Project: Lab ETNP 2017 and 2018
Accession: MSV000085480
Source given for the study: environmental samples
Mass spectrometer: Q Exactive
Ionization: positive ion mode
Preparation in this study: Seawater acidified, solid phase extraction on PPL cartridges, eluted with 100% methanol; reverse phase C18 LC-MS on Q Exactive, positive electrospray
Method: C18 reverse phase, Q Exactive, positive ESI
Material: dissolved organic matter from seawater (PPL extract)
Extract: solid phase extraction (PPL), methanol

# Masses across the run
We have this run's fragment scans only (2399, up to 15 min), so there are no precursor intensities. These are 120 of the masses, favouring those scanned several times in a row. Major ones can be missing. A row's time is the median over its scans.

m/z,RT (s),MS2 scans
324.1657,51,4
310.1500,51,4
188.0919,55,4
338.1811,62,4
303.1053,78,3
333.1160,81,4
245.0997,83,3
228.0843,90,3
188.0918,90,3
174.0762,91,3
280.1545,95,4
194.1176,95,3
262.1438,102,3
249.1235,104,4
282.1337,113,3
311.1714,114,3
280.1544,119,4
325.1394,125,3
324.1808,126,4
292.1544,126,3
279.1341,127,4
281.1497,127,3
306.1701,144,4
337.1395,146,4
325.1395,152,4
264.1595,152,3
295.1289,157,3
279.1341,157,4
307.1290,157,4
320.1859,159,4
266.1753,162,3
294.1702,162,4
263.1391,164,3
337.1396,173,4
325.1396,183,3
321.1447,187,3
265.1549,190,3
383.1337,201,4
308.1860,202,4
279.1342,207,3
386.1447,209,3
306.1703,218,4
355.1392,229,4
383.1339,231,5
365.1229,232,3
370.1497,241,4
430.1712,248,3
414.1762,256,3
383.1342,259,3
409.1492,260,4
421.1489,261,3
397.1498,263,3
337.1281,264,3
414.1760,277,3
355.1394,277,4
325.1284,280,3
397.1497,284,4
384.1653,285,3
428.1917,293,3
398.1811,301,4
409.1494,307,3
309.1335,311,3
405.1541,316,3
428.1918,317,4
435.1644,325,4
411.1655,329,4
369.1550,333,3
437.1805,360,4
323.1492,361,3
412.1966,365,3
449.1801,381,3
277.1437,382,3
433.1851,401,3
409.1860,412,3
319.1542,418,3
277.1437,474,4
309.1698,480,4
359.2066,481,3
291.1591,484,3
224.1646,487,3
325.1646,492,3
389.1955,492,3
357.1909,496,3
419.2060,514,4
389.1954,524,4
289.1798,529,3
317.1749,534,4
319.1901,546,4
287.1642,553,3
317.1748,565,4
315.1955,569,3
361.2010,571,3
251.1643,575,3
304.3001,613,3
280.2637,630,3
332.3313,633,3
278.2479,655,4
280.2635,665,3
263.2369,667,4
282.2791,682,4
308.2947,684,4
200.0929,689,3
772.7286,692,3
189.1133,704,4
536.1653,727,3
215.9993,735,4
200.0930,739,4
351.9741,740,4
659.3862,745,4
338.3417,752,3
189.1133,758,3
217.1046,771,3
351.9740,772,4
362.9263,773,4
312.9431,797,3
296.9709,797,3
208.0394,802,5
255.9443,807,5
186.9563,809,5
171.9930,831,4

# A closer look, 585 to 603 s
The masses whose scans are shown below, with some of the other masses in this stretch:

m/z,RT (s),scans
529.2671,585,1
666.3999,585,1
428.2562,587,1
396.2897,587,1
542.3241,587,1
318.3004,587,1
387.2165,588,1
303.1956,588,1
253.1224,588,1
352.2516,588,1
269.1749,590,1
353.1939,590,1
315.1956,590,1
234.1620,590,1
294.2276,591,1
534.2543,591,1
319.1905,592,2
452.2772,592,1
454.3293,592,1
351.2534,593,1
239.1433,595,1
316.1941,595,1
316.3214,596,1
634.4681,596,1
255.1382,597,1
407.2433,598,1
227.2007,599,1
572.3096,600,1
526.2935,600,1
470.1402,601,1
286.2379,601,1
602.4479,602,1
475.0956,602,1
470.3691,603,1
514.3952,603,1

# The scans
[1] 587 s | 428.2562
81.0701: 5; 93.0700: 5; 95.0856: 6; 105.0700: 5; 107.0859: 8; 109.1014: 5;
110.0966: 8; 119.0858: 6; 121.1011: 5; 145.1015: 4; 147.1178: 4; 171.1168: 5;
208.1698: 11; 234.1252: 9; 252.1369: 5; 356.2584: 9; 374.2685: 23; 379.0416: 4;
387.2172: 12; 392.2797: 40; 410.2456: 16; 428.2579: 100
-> Tentative composition C23H39ClNO4+. (p = 0.81).
Fragment ions:
- 428.2579 precursor
- 410.2456 C23H37ClNO3+ (H2O lost)
- 392.2797 C23H38NO4+ (HCl lost)
- 387.2172 C20H34ClNO4+•
- 374.2685 C23H36NO3+
- 356.2584 C23H34NO2+
- 252.1369 C11H23ClNO3+
- 234.1252 C11H21ClNO2+
- 208.1698 C13H22NO+
- 171.1168 C13H15+
- 147.1178 C11H15+
- 145.1015 C11H13+
- 121.1011 C9H13+
- 119.0858 C9H11+
- 110.0966 C7H12N+
- 109.1014 C8H13+
- 107.0859 C8H11+
- 105.0700 C8H9+
- 95.0856 C7H11+
- 93.0700 C7H9+
- 81.0701 C6H9+

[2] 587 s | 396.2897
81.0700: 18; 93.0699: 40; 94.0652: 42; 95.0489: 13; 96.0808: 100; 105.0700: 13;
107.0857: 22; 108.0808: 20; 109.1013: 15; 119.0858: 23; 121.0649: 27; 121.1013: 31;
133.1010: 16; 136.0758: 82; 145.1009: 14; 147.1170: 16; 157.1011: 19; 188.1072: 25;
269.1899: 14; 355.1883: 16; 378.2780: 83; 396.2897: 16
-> Composition C26H38NO2+; not identified further. (p = 0.99).
Fragment ions:
- 396.2897 precursor
- 378.2780 C26H36NO+ (H2O lost)
- 269.1899 C19H25O+
- 188.1072 C12H14NO+
- 157.1011 C12H13+
- 147.1170 C11H15+
- 145.1009 C11H13+
- 136.0758 C8H10NO+
- 133.1010 C10H13+
- 121.1013 C9H13+
- 121.0649 C8H9O+
- 119.0858 C9H11+
- 109.1013 C8H13+
- 108.0808 C7H10N+
- 107.0857 C8H11+
- 105.0700 C8H9+
- 96.0808 C6H10N+
- 95.0489 C6H7O+
- 94.0652 C6H8N+
- 93.0699 C7H9+
- 81.0700 C6H9+

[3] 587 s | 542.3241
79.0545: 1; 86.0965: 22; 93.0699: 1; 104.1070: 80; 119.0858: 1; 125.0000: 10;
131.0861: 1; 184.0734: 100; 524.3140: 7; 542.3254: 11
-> [M+H]+ of LPC 20:5, C28H48NO7P (rule-based lipid annotation).
Fragment ions:
- 542.3254 precursor
- 524.3140 C28H47NO6P+ (H2O lost)
- 184.0734 C5H15NO4P+
- 125.0000 C2H6O4P+
- 104.1070 C5H14NO+
- 86.0965 C5H12N+

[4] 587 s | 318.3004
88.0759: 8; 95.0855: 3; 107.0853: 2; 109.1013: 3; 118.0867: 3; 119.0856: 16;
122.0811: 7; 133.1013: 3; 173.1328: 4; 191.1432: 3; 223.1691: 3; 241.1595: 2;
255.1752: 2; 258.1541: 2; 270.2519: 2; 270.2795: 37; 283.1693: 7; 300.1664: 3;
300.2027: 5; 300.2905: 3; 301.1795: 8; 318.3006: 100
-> Composition C18H40NO3+; not identified further. (p = 0.95).
Fragment ions:
- 318.3006 precursor
- 300.2905 C18H38NO2+ (H2O lost)
- 270.2795 C17H36NO+ (CH4O2 lost)
- 133.1013 C10H13+
- 122.0811 C4H12NO3+
- 119.0856 C9H11+
- 118.0867 C5H12NO2+
- 109.1013 C8H13+
- 107.0853 C8H11+
- 95.0855 C7H11+
- 88.0759 C4H10NO+

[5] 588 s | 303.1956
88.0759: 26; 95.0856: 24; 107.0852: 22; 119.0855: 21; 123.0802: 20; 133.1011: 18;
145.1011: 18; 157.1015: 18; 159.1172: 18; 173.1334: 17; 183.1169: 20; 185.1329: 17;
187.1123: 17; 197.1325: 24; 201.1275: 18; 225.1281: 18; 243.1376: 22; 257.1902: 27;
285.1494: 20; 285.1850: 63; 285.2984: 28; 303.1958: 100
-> Composition C19H27O3+; not identified further. (p = 0.99).
Structure candidates for C19H26O3 [M+H]+, most likely first:
- CC(C)C1=C2C(O)C(=O)C(C)C3CCC(=O)C3=CC2(C)CC1, p=0.04
- CC1=CCC(C)C2=C(C)C(C)(OC2=O)C(C)(C)C=C(C)C1=O, p=0.04
- caribenol A, CC1=CC2CC(C)C3CCC(C)C4=C3C(O)(OC4=O)C2(C)C1, p=0.04
- something else, p=0.88
Fragment ions:
- 303.1958 precursor
- 285.1850 C19H25O2+ (H2O lost)
- 257.1902 C18H25O+ (CH2O2 lost)
- 243.1376 C16H19O2+ (C3H8O lost)
- 225.1281 C16H17O+
- 201.1275 C14H17O+
- 197.1325 C15H17+
- 187.1123 C13H15O+
- 185.1329 C14H17+
- 183.1169 C14H15+
- 173.1334 C13H17+
- 159.1172 C12H15+
- 157.1015 C12H13+
- 145.1011 C11H13+
- 133.1011 C10H13+
- 123.0802 C8H11O+
- 119.0855 C9H11+
- 107.0852 C8H11+
- 95.0856 C7H11+

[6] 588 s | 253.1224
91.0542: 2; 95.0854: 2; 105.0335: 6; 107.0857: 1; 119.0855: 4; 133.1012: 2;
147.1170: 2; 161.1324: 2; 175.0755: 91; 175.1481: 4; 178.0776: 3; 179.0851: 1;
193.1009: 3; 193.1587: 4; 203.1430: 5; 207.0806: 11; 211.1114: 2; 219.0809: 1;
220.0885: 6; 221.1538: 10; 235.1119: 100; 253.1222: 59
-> C17H17O2+; most likely C17H16O2 as [M+H]+. No structure assigned. (p = 0.98).
Fragment ions:
- 253.1222 precursor
- 235.1119 C17H15O+ (H2O lost)
- 207.0806 C15H11O+ (C2H6O lost)
- 175.0755 C11H11O2+ (C6H6 lost)
- 105.0335 C7H5O+

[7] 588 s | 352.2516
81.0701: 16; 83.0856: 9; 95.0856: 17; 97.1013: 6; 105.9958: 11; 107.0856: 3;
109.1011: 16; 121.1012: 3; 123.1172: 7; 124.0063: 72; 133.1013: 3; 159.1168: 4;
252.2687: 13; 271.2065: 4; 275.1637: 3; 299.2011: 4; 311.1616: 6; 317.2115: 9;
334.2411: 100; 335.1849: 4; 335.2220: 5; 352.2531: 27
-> C17H38NO4S+; most likely C17H37NO4S as [M+H]+. No structure assigned. (p = 0.96).
Fragment ions:
- 352.2531 precursor
- 334.2411 C17H36NO3S+ (H2O lost)
- 252.2687 C17H34N+
- 124.0063 C2H6NO3S+
- 123.1172 C9H15+
- 109.1011 C8H13+
- 105.9958 C2H4NO2S+
- 97.1013 C7H13+
- 95.0856 C7H11+
- 83.0856 C6H11+
- 81.0701 C6H9+

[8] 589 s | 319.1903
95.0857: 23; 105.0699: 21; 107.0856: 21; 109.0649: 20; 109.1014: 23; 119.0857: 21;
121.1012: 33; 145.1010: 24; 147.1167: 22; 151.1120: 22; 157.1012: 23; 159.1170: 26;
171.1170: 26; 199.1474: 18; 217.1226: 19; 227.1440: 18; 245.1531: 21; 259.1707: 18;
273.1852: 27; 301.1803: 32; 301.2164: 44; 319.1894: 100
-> Composition C19H27O4+; not identified further. (p = 1.00).
Fragment ions:
- 319.1894 precursor
- 301.1803 C19H25O3+ (H2O lost)
- 273.1852 C18H25O2+ (CH2O2 lost)
- 245.1531 C16H21O2+ (C3H6O2 lost)
- 227.1440 C16H19O+ (C3H8O3 lost)
- 217.1226 C14H17O2+
- 199.1474 C15H19+
- 171.1170 C13H15+
- 159.1170 C12H15+
- 157.1012 C12H13+
- 151.1120 C10H15O+
- 147.1167 C11H15+
- 145.1010 C11H13+
- 121.1012 C9H13+
- 119.0857 C9H11+
- 109.1014 C8H13+
- 109.0649 C7H9O+
- 107.0856 C8H11+
- 105.0699 C8H9+
- 95.0857 C7H11+

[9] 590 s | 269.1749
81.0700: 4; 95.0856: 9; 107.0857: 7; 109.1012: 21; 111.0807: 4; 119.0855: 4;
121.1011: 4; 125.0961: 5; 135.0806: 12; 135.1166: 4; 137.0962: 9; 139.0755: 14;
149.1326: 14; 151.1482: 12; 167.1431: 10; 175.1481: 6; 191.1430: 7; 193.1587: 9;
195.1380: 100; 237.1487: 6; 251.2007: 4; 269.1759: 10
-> C15H25O4+; most likely C15H24O4 as [M+H]+. No structure assigned. (p = 0.91).
Fragment ions:
- 269.1759 precursor
- 237.1487 C14H21O3+ (CH4O lost)
- 195.1380 C12H19O2+ (C3H6O2 lost)
- 193.1587 C13H21O+ (C2H4O3 lost)
- 191.1430 C13H19O+ (C2H6O3 lost)
- 175.1481 C13H19+ (C2H6O4 lost)
- 167.1431 C11H19O+
- 151.1482 C11H19+
- 149.1326 C11H17+
- 139.0755 C8H11O2+
- 137.0962 C9H13O+
- 135.1166 C10H15+
- 135.0806 C9H11O+
- 125.0961 C8H13O+
- 111.0807 C7H11O+
- 109.1012 C8H13+
- 107.0857 C8H11+
- 95.0856 C7H11+

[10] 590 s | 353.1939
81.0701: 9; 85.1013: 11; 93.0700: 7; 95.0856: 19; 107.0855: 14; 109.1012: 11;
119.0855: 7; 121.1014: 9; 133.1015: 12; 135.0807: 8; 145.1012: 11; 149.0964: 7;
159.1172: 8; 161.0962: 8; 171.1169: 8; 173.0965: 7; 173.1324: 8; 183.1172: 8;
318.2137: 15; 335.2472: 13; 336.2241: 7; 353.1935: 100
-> C17H30NaO6+; most likely C17H30O6 as [M+Na]+. No structure assigned. This ion alone may not settle the call. (p = 0.88).
Fragment ions:
- 353.1935 precursor
- 183.1172 C14H15+
- 173.1324 C13H17+
- 173.0965 C12H13O+
- 171.1169 C13H15+
- 161.0962 C11H13O+
- 159.1172 C12H15+
- 149.0964 C10H13O+
- 145.1012 C11H13+
- 135.0807 C9H11O+
- 133.1015 C10H13+
- 121.1014 C9H13+
- 119.0855 C9H11+
- 109.1012 C8H13+
- 107.0855 C8H11+
- 95.0856 C7H11+
- 93.0700 C7H9+
- 85.1013 C6H13+
- 81.0701 C6H9+

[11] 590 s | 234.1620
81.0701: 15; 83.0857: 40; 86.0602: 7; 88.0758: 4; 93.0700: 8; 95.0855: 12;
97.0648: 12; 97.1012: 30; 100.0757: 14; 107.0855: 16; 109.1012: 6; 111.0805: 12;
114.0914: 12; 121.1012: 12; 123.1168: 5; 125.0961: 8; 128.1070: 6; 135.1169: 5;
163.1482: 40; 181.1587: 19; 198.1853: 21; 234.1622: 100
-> Tentative composition C12H25ClNO+. (p = 0.79).
Fragment ions:
- 234.1622 precursor
- 198.1853 C12H24NO+ (HCl lost)
- 128.1070 C7H14NO+
- 125.0961 C8H13O+
- 123.1168 C9H15+
- 121.1012 C9H13+
- 114.0914 C6H12NO+
- 111.0805 C7H11O+
- 109.1012 C8H13+
- 107.0855 C8H11+
- 100.0757 C5H10NO+
- 97.1012 C7H13+
- 97.0648 C6H9O+
- 95.0855 C7H11+
- 93.0700 C7H9+
- 88.0758 C4H10NO+
- 86.0602 C4H8NO+
- 83.0857 C6H11+
- 81.0701 C6H9+

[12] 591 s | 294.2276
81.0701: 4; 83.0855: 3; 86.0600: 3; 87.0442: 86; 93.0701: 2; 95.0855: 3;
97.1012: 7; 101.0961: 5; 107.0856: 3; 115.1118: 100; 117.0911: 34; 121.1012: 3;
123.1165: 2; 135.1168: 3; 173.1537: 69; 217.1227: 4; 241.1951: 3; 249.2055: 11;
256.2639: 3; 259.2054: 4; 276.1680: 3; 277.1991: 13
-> C14H32NO5+; most likely C14H28O5 as [M+NH4]+. No structure assigned. (p = 0.96).
Structure candidates for C14H28O5 [M+NH4]+, most likely first:
- 2-[2-(2-butoxypropoxy)propoxy]propyl formate, CCCCOC(C)COC(C)COC(C)COC=O, p=0.09
- CCCCOCC(C)OCC(C)OCC(C)OC=O (in silico), p=0.07
- CCCCOCCCOCCCOCCCOC=O (in silico), p=0.03
- 2-[2-(2-butan-2-yloxypropoxy)propoxy]propyl formate, CCC(C)OC(C)COC(C)COC(C)COC=O, p=0.03
- something else, p=0.78
Fragment ions:
- 249.2055 C13H29O4+ (CH3NO lost)
- 173.1537 C10H21O2+
- 117.0911 C6H13O2+
- 115.1118 C7H15O+
- 101.0961 C6H13O+
- 97.1012 C7H13+
- 87.0442 C4H7O2+
- 81.0701 C6H9+

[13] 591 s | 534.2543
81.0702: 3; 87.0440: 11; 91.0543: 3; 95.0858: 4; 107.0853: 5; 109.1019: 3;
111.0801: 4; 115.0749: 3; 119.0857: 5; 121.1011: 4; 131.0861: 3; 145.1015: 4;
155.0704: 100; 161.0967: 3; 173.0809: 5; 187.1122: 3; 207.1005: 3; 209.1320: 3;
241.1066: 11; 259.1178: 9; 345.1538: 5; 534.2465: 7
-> Tentatively CC1CC(=O)OC(C)CC(=O)OC(C)CC(=O)OC(C)CC(=O)OC(C)CC(=O)OC(C)CC(=O)O1 (C24H36O12, [M+NH4]+). (p = 0.57).
Structure candidates for C24H36O12 [M+NH4]+, most likely first:
- CC1CC(=O)OC(C)CC(=O)OC(C)CC(=O)OC(C)CC(=O)OC(C)CC(=O)OC(C)CC(=O)O1, p=0.57
- CCC1OC(=O)C(CC)OC(=O)C(CC)OC(=O)C(CC)OC(=O)C(CC)OC(=O)C(CC)OC1=O, p=0.09
- something else, p=0.34
Fragment ions:
- 345.1538 C16H25O8+
- 259.1178 C12H19O6+
- 241.1066 C12H17O5+
- 173.0809 C8H13O4+
- 155.0704 C8H11O3+
- 145.1015 C11H13+
- 121.1011 C9H13+
- 119.0857 C9H11+
- 107.0853 C8H11+
- 95.0858 C7H11+
- 87.0440 C4H7O2+

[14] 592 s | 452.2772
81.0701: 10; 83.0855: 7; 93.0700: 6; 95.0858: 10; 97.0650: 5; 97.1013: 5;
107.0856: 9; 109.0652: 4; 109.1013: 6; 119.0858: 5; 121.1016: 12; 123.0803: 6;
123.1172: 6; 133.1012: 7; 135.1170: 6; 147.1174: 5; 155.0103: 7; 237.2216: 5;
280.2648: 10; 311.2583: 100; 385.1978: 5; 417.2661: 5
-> [M+H]+ of LPE 16:1, C21H42NO7P (rule-based lipid annotation).
Fragment ions:
- 311.2583 C19H35O3+
- 280.2648 C18H34NO+
- 237.2216 C16H29O+
- 155.0103 C3H8O5P+
- 147.1174 C11H15+
- 135.1170 C10H15+
- 133.1012 C10H13+
- 123.1172 C9H15+
- 123.0803 C8H11O+
- 121.1016 C9H13+
- 119.0858 C9H11+
- 109.1013 C8H13+
- 109.0652 C7H9O+
- 107.0856 C8H11+
- 97.1013 C7H13+
- 97.0650 C6H9O+
- 95.0858 C7H11+
- 93.0700 C7H9+
- 83.0855 C6H11+
- 81.0701 C6H9+

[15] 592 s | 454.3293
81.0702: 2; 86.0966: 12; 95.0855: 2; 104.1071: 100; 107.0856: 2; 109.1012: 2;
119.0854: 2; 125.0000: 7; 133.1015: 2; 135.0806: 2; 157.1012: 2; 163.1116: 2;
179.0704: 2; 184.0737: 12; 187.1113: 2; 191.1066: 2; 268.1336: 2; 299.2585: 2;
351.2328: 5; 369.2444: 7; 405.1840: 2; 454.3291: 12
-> Likely the lipid LPC O-14:0 (C22H48NO6P, [M+H]+). (p = 0.75).
Fragment ions:
- 454.3291 precursor
- 184.0737 C5H15NO4P+
- 125.0000 C2H6O4P+
- 104.1071 C5H14NO+
- 86.0966 C5H12N+

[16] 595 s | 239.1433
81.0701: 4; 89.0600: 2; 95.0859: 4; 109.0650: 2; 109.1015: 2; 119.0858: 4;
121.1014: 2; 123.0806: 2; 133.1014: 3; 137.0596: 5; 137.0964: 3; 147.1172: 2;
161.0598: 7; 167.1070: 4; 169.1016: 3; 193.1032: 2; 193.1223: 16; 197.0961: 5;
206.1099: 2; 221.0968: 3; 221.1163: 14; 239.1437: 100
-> Tentative composition C17H19O+. This scan alone may not settle the call.

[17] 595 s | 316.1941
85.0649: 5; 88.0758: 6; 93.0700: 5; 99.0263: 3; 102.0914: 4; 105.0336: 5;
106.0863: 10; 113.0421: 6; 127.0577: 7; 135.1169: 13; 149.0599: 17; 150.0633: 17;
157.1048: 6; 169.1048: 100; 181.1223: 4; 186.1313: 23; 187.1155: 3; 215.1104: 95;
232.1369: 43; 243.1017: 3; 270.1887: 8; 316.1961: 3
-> C16H30NO3S+; most likely C16H29NO3S as [M+H]+. No structure assigned. (p = 0.94).
Fragment ions:
- 316.1961 precursor
- 270.1887 C15H28NOS+ (CH2O2 lost)
- 232.1369 C11H22NO2S+ (C5H8O lost)
- 215.1104 C11H19O2S+
- 186.1313 C10H20NS+
- 181.1223 C11H17O2+
- 169.1048 C10H17S+
- 157.1048 C9H17S+
- 149.0599 C9H9O2+
- 135.1169 C10H15+
- 127.0577 C7H11S+
- 113.0421 C6H9S+
- 106.0863 C4H12NO2+
- 105.0336 C7H5O+
- 102.0914 C5H12NO+
- 93.0700 C7H9+
- 88.0758 C4H10NO+
- 85.0649 C5H9O+

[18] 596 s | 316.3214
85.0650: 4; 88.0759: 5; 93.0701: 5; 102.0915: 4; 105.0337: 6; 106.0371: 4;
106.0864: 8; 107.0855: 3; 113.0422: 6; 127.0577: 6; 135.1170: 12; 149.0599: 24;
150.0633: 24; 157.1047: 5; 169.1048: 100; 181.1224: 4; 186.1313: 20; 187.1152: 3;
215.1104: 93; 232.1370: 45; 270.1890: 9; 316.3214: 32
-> C19H42NO2+; most likely C19H38O2 as [M+NH4]+. No structure assigned. Much of the strong signal is not assigned to this ion.

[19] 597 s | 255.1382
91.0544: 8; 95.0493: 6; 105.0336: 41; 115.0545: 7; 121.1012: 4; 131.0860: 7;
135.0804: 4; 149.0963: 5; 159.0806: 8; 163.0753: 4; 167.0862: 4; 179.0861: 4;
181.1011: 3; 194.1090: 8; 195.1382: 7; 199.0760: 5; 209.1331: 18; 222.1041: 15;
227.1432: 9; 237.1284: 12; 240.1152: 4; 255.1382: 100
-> Composition C17H19O2+; not identified further. (p = 1.00).
Fragment ions:
- 255.1382 precursor
- 240.1152 C16H16O2+•
- 237.1284 C17H17O+ (H2O lost)
- 227.1432 C16H19O+ (CO lost)
- 222.1041 C16H14O+•
- 209.1331 C16H17+ (CH2O2 lost)
- 199.0760 C13H11O2+ (C4H8 lost)
- 194.1090 C15H14+•
- 181.1011 C14H13+ (C3H6O2 lost)
- 179.0861 C14H11+ (C3H8O2 lost)
- 167.0862 C13H11+ (C4H8O2 lost)
- 163.0753 C10H11O2+ (C7H8 lost)
- 159.0806 C11H11O+ (C6H8O lost)
- 149.0963 C10H13O+
- 135.0804 C9H11O+
- 131.0860 C10H11+
- 121.1012 C9H13+
- 115.0545 C9H7+
- 105.0336 C7H5O+
- 95.0493 C6H7O+
- 91.0544 C7H7+

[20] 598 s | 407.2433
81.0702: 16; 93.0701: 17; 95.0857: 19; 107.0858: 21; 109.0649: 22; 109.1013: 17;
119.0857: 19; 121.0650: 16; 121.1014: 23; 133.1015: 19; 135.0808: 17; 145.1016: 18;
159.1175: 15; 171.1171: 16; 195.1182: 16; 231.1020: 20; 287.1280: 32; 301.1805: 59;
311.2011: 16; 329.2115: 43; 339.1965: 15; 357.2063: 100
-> C23H35O6+; most likely C23H34O6 as [M+H]+. No structure assigned. (p = 0.88).
Fragment ions:
- 357.2063 C22H29O4+
- 339.1965 C22H27O3+
- 329.2115 C21H29O3+ (C2H6O3 lost)
- 311.2011 C21H27O2+
- 301.1805 C19H25O3+
- 231.1020 C14H15O3+
- 171.1171 C13H15+
- 159.1175 C12H15+
- 145.1016 C11H13+
- 135.0808 C9H11O+
- 133.1015 C10H13+
- 121.1014 C9H13+
- 121.0650 C8H9O+
- 119.0857 C9H11+
- 109.1013 C8H13+
- 109.0649 C7H9O+
- 107.0858 C8H11+
- 95.0857 C7H11+
- 93.0701 C7H9+
- 81.0702 C6H9+

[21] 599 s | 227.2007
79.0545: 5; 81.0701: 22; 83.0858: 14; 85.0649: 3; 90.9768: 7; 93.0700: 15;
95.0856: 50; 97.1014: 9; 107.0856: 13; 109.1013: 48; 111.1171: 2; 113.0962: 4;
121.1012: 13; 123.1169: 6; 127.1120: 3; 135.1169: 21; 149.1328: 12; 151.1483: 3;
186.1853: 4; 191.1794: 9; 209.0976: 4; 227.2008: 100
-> C14H27O2+; most likely C14H26O2 as [M+H]+. No structure assigned. (p = 0.89).
Structure candidates for C14H26O2 [M+H]+, most likely first:
- 14-hydroxytetradec-9-en-2-one, CC(=O)CCCCCCC=CCCCCO, p=0.26
- something else, p=0.74
Fragment ions:
- 227.2008 precursor
- 191.1794 C14H23+ (2 H2O lost)
- 151.1483 C11H19+ (C3H8O2 lost)
- 149.1328 C11H17+
- 127.1120 C8H15O+
- 123.1169 C9H15+
- 121.1012 C9H13+
- 113.0962 C7H13O+
- 111.1171 C8H15+
- 109.1013 C8H13+
- 107.0856 C8H11+
- 97.1014 C7H13+
- 95.0856 C7H11+
- 93.0700 C7H9+
- 85.0649 C5H9O+
- 83.0858 C6H11+
- 81.0701 C6H9+
- 79.0545 C6H7+

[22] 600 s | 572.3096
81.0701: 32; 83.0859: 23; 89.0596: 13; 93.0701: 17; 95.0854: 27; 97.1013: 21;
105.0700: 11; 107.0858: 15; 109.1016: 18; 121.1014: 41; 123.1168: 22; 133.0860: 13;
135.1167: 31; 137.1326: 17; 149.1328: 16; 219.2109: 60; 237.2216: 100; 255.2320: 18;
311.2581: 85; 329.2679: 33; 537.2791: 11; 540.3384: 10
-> Likely the lipid SQMG 16:1 (C25H46O11S, [M+NH4]+). (p = 0.77).
Fragment ions:
- 540.3384 C25H50NO11+ (S lost)
- 329.2679 C19H37O4+
- 311.2581 C19H35O3+
- 255.2320 C16H31O2+
- 237.2216 C16H29O+
- 219.2109 C16H27+
- 149.1328 C11H17+
- 137.1326 C10H17+
- 135.1167 C10H15+
- 133.0860 C6H13O3+
- 123.1168 C9H15+
- 121.1014 C9H13+
- 109.1016 C8H13+
- 107.0858 C8H11+
- 105.0700 C8H9+
- 97.1013 C7H13+
- 95.0854 C7H11+
- 93.0701 C7H9+
- 89.0596 C4H9O2+
- 83.0859 C6H11+
- 81.0701 C6H9+

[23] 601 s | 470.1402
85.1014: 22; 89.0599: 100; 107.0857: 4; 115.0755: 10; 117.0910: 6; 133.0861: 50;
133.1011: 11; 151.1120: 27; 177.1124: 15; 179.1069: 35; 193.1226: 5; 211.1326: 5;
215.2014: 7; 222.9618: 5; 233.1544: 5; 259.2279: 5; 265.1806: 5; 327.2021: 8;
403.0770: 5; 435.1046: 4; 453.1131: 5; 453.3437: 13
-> Low-mass fragments fit 151.1120 C10H15O+, 133.1011 C10H13+, 133.0861 C6H13O3+, 117.0910 C6H13O2+, 115.0755 C6H11O2+, 89.0599 C4H9O2+, 85.1014 C6H13+. Formula: undetermined. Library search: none.

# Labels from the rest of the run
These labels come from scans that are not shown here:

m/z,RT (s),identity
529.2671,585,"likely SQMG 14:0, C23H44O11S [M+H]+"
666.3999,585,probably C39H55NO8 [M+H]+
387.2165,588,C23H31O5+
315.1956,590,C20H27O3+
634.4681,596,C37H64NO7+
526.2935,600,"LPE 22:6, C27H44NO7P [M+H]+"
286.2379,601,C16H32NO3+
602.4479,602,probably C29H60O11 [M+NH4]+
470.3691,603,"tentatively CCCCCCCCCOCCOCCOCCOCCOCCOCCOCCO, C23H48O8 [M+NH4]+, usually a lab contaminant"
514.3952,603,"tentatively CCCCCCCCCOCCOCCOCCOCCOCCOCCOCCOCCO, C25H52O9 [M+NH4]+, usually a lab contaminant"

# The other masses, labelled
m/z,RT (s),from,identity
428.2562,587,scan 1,tentatively C23H39ClNO4+
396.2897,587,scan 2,C26H38NO2+
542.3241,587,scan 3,"LPC 20:5, C28H48NO7P [M+H]+"
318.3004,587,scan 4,C18H40NO3+
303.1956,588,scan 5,C19H27O3+
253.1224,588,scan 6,probably C17H16O2 [M+H]+
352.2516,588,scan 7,probably C17H37NO4S [M+H]+
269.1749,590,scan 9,probably C15H24O4 [M+H]+
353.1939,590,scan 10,probably C17H30O6 [M+Na]+
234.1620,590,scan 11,tentatively C12H25ClNO+
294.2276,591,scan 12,probably C14H28O5 [M+NH4]+
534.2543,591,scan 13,"tentatively CC1CC(=O)OC(C)CC(=O)OC(C)CC(=O)OC(C)CC(=O)OC(C)CC(=O)OC(C)CC(=O)O1, C24H36O12 [M+NH4]+, usually a lab contaminant"
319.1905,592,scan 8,C19H27O4+
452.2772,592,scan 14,"LPE 16:1, C21H42NO7P [M+H]+"
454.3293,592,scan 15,"likely LPC O-14:0, C22H48NO6P [M+H]+"
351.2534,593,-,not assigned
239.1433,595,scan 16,tentatively C17H19O+
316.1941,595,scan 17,probably C16H29NO3S [M+H]+
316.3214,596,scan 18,probably C19H38O2 [M+NH4]+ (the spectrum may be mixed)
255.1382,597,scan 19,C17H19O2+
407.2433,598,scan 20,probably C23H34O6 [M+H]+
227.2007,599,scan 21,probably C14H26O2 [M+H]+
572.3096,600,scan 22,"likely SQMG 16:1, C25H46O11S [M+NH4]+"
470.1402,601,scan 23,not assigned
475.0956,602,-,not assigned